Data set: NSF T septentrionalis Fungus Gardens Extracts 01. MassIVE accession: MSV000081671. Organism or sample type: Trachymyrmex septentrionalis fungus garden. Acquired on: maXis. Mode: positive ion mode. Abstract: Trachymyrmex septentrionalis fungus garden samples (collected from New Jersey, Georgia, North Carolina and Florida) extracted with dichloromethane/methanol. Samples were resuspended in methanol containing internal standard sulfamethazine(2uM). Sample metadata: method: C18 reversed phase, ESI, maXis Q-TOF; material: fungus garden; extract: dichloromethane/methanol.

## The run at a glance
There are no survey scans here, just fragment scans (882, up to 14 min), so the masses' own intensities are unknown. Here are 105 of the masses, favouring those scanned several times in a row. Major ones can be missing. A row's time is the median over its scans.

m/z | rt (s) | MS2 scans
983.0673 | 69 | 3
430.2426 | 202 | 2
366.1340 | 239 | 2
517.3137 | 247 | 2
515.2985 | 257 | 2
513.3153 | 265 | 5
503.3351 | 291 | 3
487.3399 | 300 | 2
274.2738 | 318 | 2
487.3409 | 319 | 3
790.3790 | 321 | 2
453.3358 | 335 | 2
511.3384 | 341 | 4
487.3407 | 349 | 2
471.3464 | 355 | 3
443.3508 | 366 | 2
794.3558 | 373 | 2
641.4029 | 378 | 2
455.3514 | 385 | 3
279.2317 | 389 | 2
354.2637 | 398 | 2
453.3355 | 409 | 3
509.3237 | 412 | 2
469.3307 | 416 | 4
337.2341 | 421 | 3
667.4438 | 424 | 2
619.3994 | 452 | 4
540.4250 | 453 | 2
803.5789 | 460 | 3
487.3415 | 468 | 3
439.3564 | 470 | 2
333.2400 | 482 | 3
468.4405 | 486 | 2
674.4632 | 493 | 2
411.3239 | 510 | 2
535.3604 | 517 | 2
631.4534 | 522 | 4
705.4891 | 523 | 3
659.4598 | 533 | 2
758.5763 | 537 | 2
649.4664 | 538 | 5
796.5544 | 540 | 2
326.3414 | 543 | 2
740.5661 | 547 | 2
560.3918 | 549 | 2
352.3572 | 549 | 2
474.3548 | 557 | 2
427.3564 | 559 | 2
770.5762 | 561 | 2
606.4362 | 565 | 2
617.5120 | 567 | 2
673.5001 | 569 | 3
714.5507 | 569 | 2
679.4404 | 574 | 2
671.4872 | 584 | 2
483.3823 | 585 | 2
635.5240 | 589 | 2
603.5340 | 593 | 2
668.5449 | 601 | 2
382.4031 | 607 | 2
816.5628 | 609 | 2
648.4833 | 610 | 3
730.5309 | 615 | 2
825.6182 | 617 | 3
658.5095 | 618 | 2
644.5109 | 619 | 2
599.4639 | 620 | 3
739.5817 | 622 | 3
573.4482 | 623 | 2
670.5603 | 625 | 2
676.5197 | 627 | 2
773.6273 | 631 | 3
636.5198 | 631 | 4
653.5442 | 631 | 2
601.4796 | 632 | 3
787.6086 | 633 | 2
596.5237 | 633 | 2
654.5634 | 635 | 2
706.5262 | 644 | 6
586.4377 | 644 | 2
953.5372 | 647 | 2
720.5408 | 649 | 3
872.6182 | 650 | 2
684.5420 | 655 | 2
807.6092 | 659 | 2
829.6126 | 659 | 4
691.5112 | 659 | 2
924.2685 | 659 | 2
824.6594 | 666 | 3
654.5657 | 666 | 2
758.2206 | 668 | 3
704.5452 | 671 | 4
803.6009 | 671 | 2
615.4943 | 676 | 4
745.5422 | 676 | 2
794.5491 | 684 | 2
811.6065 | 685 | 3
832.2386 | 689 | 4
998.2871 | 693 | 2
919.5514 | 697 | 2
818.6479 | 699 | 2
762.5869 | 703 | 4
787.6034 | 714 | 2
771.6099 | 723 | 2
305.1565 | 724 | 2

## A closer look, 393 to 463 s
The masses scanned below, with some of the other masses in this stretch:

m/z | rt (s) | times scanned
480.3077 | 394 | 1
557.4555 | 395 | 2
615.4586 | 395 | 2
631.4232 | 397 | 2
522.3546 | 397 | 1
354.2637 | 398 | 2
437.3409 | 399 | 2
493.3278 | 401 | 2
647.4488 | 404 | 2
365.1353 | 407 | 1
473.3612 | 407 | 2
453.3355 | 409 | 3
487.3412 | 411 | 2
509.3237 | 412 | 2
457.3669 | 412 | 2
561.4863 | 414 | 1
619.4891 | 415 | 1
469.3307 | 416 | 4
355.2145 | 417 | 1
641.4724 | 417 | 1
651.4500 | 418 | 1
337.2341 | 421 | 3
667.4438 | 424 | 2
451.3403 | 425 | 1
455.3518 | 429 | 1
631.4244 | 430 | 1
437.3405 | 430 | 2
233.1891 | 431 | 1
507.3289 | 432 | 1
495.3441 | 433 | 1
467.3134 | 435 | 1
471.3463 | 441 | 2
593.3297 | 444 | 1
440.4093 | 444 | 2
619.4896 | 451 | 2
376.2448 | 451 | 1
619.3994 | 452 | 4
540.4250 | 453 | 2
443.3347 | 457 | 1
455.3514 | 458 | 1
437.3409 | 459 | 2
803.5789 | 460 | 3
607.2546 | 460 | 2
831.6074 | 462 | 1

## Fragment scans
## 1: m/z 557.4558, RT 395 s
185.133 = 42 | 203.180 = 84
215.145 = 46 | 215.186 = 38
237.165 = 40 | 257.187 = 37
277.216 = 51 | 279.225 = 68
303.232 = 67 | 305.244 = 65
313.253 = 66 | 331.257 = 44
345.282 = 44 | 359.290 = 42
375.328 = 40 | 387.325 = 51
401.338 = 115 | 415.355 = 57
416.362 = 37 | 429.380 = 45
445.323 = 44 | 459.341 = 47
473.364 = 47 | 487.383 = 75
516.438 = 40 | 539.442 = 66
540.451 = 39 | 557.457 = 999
Tentative composition C36H61O4+.

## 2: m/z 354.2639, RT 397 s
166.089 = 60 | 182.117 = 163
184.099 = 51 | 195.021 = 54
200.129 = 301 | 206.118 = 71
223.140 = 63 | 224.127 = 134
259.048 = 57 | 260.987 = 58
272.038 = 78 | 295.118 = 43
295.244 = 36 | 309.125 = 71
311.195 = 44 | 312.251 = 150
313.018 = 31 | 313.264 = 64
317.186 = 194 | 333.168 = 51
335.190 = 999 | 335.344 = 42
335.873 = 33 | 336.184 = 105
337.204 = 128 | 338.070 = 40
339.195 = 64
Tentative composition C20H36NO4+. Some main peaks are unassigned, so the spectrum may be mixed.

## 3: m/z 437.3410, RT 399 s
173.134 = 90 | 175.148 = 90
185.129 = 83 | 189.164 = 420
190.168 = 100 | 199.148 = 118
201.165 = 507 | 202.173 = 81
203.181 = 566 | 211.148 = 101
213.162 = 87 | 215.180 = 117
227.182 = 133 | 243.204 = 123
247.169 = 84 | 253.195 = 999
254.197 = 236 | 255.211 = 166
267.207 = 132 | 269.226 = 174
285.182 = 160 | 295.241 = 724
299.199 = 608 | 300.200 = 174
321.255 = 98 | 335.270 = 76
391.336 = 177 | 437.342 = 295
Composition C30H45O2+; not identified further. A better scan would help confirm this. Confidence 0.97.
Fragment ions: m/z 175.148 C13H19+ | m/z 189.164 C14H21+ | m/z 199.148 C15H19+ | m/z 211.148 C16H19+ | m/z 215.180 C16H23+ | m/z 247.169 C16H23O2+ loss of C14H22 | m/z 253.195 C19H25+ loss of C11H20O2 | m/z 255.211 C19H27+ loss of C11H18O2 | m/z 269.226 C20H29+ loss of C10H16O2 | m/z 295.241 C22H31+ loss of C8H14O2 | m/z 391.336 C29H43+ loss of CH2O2 | m/z 437.342 C30H45O2+ precursor

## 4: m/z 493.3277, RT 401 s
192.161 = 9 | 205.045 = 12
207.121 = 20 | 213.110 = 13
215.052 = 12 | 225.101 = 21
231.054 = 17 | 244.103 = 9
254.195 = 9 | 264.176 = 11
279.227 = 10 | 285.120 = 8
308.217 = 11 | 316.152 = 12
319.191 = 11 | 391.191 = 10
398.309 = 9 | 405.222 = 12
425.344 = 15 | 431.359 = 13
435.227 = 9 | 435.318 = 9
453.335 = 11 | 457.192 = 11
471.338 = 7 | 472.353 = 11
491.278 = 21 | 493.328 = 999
Tentative composition C30H46NaO4+. A better scan would help confirm this.

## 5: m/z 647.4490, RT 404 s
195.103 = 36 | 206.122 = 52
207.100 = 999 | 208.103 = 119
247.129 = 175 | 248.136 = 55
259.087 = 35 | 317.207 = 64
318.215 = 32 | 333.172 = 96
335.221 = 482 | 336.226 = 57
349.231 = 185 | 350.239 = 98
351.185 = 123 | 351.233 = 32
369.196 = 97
Composition C36H64NaO8+; not identified further. A better scan would help confirm this. Confidence 0.91.
Fragment ions: m/z 207.100 C10H16NaO3+ | m/z 317.207 C18H30NaO3+ | m/z 335.221 C20H31O4+

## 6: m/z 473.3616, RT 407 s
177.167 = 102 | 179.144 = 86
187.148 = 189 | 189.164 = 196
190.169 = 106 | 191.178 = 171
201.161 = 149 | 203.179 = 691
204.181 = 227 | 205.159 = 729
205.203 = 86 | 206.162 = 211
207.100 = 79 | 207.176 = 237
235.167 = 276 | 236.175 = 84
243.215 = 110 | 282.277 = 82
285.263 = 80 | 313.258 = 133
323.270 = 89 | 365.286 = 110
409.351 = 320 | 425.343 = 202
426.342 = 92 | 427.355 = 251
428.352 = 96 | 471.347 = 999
Composition C30H49O4+; not identified further. A better scan would help confirm this.

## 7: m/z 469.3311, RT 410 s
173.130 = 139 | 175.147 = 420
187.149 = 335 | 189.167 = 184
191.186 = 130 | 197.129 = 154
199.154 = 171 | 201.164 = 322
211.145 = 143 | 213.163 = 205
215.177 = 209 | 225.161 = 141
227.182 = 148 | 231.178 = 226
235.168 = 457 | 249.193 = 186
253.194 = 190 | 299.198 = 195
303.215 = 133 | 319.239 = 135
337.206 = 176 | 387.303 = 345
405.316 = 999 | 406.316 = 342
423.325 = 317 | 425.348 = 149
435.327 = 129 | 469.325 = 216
Composition C30H45O4+; not identified further.

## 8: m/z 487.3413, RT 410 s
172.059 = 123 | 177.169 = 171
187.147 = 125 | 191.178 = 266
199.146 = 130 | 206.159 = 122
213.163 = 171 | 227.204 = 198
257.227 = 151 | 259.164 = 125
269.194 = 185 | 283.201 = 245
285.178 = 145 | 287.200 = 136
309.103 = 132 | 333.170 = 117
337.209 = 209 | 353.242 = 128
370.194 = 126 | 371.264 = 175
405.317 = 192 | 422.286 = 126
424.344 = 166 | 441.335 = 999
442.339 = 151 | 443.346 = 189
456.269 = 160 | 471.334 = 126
Composition C30H47O5+; not identified further. Some main peaks are unassigned, so the spectrum may be mixed.

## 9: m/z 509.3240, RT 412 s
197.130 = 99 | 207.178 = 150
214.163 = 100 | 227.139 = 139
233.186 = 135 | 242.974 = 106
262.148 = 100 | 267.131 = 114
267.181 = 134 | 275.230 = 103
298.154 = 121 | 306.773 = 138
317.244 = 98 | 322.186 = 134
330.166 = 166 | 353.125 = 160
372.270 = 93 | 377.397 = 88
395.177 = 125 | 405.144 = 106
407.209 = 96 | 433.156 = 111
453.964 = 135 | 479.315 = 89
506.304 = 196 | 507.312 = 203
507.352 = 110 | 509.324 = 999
Composition C30H46NaO5+; not identified further. Another ion of the same compound would help confirm this. Some main peaks are unassigned, so the spectrum may be mixed.

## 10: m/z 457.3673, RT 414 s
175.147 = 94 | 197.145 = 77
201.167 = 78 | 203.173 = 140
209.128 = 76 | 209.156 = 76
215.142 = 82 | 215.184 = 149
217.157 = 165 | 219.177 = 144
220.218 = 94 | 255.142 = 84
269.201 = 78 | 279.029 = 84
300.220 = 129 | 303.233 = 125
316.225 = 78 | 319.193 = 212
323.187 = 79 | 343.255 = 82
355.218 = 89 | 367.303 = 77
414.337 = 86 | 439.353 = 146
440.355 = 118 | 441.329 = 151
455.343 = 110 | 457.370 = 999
Composition C30H49O3+; not identified further.

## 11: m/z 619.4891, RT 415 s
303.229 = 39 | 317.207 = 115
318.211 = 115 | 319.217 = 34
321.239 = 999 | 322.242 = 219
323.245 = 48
Tentative composition C36H68NaO6+. Confidence 0.82.
Fragment ions: m/z 317.207 C18H30NaO3+ | m/z 321.239 C18H34NaO3+

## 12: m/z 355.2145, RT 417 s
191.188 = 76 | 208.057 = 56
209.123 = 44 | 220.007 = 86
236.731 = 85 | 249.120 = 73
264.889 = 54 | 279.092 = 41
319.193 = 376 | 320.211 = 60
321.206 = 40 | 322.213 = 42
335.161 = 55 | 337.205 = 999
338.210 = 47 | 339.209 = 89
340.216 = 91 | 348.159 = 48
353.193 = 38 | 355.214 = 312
Precursor loses H2O to 337.205, 2 H2O to 319.193. Formula candidates: C18H32N2O3P+, score 0.10.

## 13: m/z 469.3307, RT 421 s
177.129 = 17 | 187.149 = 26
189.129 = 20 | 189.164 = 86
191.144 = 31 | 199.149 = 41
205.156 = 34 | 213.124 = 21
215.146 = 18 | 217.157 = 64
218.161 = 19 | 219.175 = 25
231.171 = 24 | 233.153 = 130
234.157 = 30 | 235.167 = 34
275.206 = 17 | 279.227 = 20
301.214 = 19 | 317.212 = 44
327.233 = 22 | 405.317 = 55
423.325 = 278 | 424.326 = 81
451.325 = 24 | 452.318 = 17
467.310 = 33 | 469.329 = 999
Composition C30H45O4+; not identified further. A better scan would help confirm this. Confidence 0.97.
Ranked candidates: 3-oxoglycyrrhetinic acid, CC1(C(=O)O)CCC2(C)CCC3(C)C(=CC(=O)C4C5(C)CCC(=O)C(C)(C)C5CCC43C)C2C1 as [M+H]+ (0.21) | Quillaic acid, CC1(C)CCC2(C(=O)O)C(O)CC3(C)C(=CCC4C5(C)CCC(O)C(C)(C=O)C5CCC43C)C2C1 as [M+H-H2O]+ (0.05) | other (0.74)
Fragment ions: m/z 187.149 C14H19+ | m/z 189.164 C14H21+ | m/z 219.175 C15H23O+ | m/z 233.153 C15H21O2+ | m/z 317.212 C20H29O3+ loss of C10H16O | m/z 327.233 C22H31O2+ loss of C8H14O2 | m/z 423.325 C29H43O2+ loss of CH2O2 | m/z 469.329 C30H45O4+ precursor

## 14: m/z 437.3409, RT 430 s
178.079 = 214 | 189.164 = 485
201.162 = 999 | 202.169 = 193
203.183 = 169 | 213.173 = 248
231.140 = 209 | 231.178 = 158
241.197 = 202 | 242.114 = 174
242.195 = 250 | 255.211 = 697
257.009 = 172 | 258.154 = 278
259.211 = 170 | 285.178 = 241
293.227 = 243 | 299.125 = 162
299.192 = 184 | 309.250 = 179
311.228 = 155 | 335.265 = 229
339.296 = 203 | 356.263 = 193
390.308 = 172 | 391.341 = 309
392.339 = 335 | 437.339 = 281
Tentative composition C30H45O2+. Some main peaks are unassigned, so the spectrum may be mixed.

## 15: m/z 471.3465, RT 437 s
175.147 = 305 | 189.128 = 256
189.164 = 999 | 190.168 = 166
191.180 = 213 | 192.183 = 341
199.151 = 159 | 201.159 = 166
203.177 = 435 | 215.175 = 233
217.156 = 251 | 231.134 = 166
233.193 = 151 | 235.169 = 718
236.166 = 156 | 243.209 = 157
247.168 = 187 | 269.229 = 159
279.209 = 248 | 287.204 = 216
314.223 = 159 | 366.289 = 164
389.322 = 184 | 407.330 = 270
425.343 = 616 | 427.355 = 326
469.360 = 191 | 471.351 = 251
Composition C30H47O4+; not identified further.

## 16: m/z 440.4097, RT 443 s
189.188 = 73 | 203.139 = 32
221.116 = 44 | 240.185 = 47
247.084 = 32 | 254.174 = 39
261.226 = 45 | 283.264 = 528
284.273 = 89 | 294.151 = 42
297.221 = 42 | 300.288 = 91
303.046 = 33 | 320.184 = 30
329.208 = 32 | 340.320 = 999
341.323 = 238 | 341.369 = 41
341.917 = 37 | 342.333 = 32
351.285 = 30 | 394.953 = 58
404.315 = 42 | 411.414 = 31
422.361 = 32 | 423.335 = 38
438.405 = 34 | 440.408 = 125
Tentative composition C27H54NO3+. A better scan would help confirm this. Confidence 0.88.
Fragment ions: m/z 300.288 C18H38NO2+ loss of C9H16O | m/z 340.320 C21H42NO2+ loss of C6H12O

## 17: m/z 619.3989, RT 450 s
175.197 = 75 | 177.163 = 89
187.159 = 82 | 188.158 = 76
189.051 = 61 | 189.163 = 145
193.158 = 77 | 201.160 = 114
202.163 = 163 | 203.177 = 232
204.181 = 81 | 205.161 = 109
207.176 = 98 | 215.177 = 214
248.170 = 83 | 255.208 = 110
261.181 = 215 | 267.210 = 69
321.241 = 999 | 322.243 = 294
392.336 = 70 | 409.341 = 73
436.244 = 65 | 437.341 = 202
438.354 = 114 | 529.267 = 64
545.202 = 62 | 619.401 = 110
Tentative composition C39H55O6+. A better scan would help confirm this.

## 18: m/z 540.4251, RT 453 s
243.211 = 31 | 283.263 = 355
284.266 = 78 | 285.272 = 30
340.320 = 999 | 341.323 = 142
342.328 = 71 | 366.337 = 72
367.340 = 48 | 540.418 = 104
C31H58NO6+; most likely C31H57NO6 as [M+H]+. No structure assigned. Confidence 0.77. Likely class: Fatty Acyls.
Ranked candidates for C31H57NO6 [M+H]+: CCCCCCCCCCCCCCCC(=O)OCCN1C(C)(C)CC(OC(=O)CCC(=O)O)CC1(C)C (in silico) (0.23) | other (0.77)
Fragment ions: m/z 283.263 C18H35O2+ | m/z 340.320 C21H42NO2+ | m/z 366.337 C23H44NO2+ loss of C8H14O4

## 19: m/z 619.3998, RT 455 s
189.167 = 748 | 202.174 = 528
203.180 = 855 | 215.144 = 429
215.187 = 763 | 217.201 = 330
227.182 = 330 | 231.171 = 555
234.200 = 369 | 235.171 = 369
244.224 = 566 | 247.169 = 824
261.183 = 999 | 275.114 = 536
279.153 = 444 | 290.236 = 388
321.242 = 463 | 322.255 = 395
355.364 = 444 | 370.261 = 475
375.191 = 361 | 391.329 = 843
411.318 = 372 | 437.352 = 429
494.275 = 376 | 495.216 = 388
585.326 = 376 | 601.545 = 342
Tentative composition C39H55O6+. A better scan would help confirm this. Some main peaks are unassigned, so the spectrum may be mixed.

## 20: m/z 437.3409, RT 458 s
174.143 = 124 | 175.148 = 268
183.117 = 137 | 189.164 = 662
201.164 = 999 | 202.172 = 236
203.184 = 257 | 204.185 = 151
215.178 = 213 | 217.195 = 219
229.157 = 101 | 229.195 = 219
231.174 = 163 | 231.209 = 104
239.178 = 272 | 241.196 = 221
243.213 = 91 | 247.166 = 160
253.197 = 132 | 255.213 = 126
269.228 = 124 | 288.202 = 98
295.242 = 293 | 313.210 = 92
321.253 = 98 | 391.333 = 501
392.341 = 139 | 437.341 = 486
Composition C30H45O2+; not identified further. Confidence 0.95.
Fragment ions: m/z 175.148 C13H19+ | m/z 183.117 C14H15+ | m/z 189.164 C14H21+ | m/z 201.164 C15H21+ | m/z 202.172 C15H22+• | m/z 215.178 C16H23+ | m/z 217.195 C16H25+ | m/z 229.195 C17H25+ | m/z 231.174 C16H23O+ | m/z 231.209 C17H27+ | m/z 239.178 C18H23+ loss of C12H22O2 | m/z 295.242 C22H31+ loss of C8H14O2 | m/z 437.341 C30H45O2+ precursor

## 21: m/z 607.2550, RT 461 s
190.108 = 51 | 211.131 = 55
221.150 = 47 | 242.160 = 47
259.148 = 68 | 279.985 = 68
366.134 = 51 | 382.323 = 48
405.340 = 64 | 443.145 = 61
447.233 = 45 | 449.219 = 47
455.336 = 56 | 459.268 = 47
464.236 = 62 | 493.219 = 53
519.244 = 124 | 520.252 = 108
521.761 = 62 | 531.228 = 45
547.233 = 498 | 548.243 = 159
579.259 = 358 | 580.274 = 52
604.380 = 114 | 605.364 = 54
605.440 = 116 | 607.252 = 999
Tentative composition C35H35N4O6+. Confidence 0.57.
Fragment ions: m/z 190.108 C8H16NO4+ | m/z 211.131 C10H17N3O2+• | m/z 221.150 C9H21N2O4+ | m/z 259.148 C20H19+ | m/z 366.134 C21H20NO5+ | m/z 443.145 C25H21N3O5+• | m/z 447.233 C32H31O2+ loss of C3H4N4O4 | m/z 449.219 C25H29N4O4+ loss of C10H6O2 | m/z 464.236 C32H32O3+• | m/z 493.219 C27H31N3O6+• | m/z 531.228 C34H31N2O4+ loss of CH4N2O2 | m/z 547.233 C33H31N4O4+ loss of C2H4O2 | m/z 579.259 C34H35N4O5+ loss of CO | m/z 607.252 C35H35N4O6+ precursor

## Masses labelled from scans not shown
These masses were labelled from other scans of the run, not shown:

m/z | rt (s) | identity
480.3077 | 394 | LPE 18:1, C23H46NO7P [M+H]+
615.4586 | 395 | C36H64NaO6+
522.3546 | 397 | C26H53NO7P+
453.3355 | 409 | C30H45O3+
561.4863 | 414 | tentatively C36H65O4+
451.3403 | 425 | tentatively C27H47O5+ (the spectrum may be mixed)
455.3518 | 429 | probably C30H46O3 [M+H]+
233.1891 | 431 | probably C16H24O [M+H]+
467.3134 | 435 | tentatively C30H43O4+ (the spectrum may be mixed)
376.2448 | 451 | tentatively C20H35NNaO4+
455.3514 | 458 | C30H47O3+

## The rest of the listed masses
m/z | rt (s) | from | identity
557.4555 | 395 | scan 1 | tentatively C36H61O4+
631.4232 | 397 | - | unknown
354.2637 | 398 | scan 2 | tentatively C20H36NO4+ (the spectrum may be mixed)
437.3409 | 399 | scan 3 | probably C30H45O2+
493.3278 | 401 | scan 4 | tentatively C30H46NaO4+
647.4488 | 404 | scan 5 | probably C36H64NaO8+
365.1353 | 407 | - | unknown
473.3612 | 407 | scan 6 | probably C30H49O4+
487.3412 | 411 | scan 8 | probably C30H47O5+ (the spectrum may be mixed)
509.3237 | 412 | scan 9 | probably C30H46NaO5+ (the spectrum may be mixed)
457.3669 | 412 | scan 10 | probably C30H49O3+
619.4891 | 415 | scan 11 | tentatively C36H68NaO6+
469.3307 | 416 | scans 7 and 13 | probably C30H45O4+
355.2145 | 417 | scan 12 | unknown
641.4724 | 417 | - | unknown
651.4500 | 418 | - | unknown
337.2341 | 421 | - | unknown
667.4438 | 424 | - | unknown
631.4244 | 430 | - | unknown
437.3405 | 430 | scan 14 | tentatively C30H45O2+ (the spectrum may be mixed)
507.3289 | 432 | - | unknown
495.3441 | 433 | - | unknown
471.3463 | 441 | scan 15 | probably C30H47O4+
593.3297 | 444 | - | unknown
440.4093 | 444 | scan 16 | tentatively C27H54NO3+
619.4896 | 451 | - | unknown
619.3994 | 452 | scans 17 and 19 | tentatively C39H55O6+
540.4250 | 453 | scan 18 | probably C31H57NO6 [M+H]+
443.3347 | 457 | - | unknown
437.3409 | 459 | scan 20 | C30H45O2+
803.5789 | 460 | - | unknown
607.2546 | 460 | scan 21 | tentatively C35H35N4O6+
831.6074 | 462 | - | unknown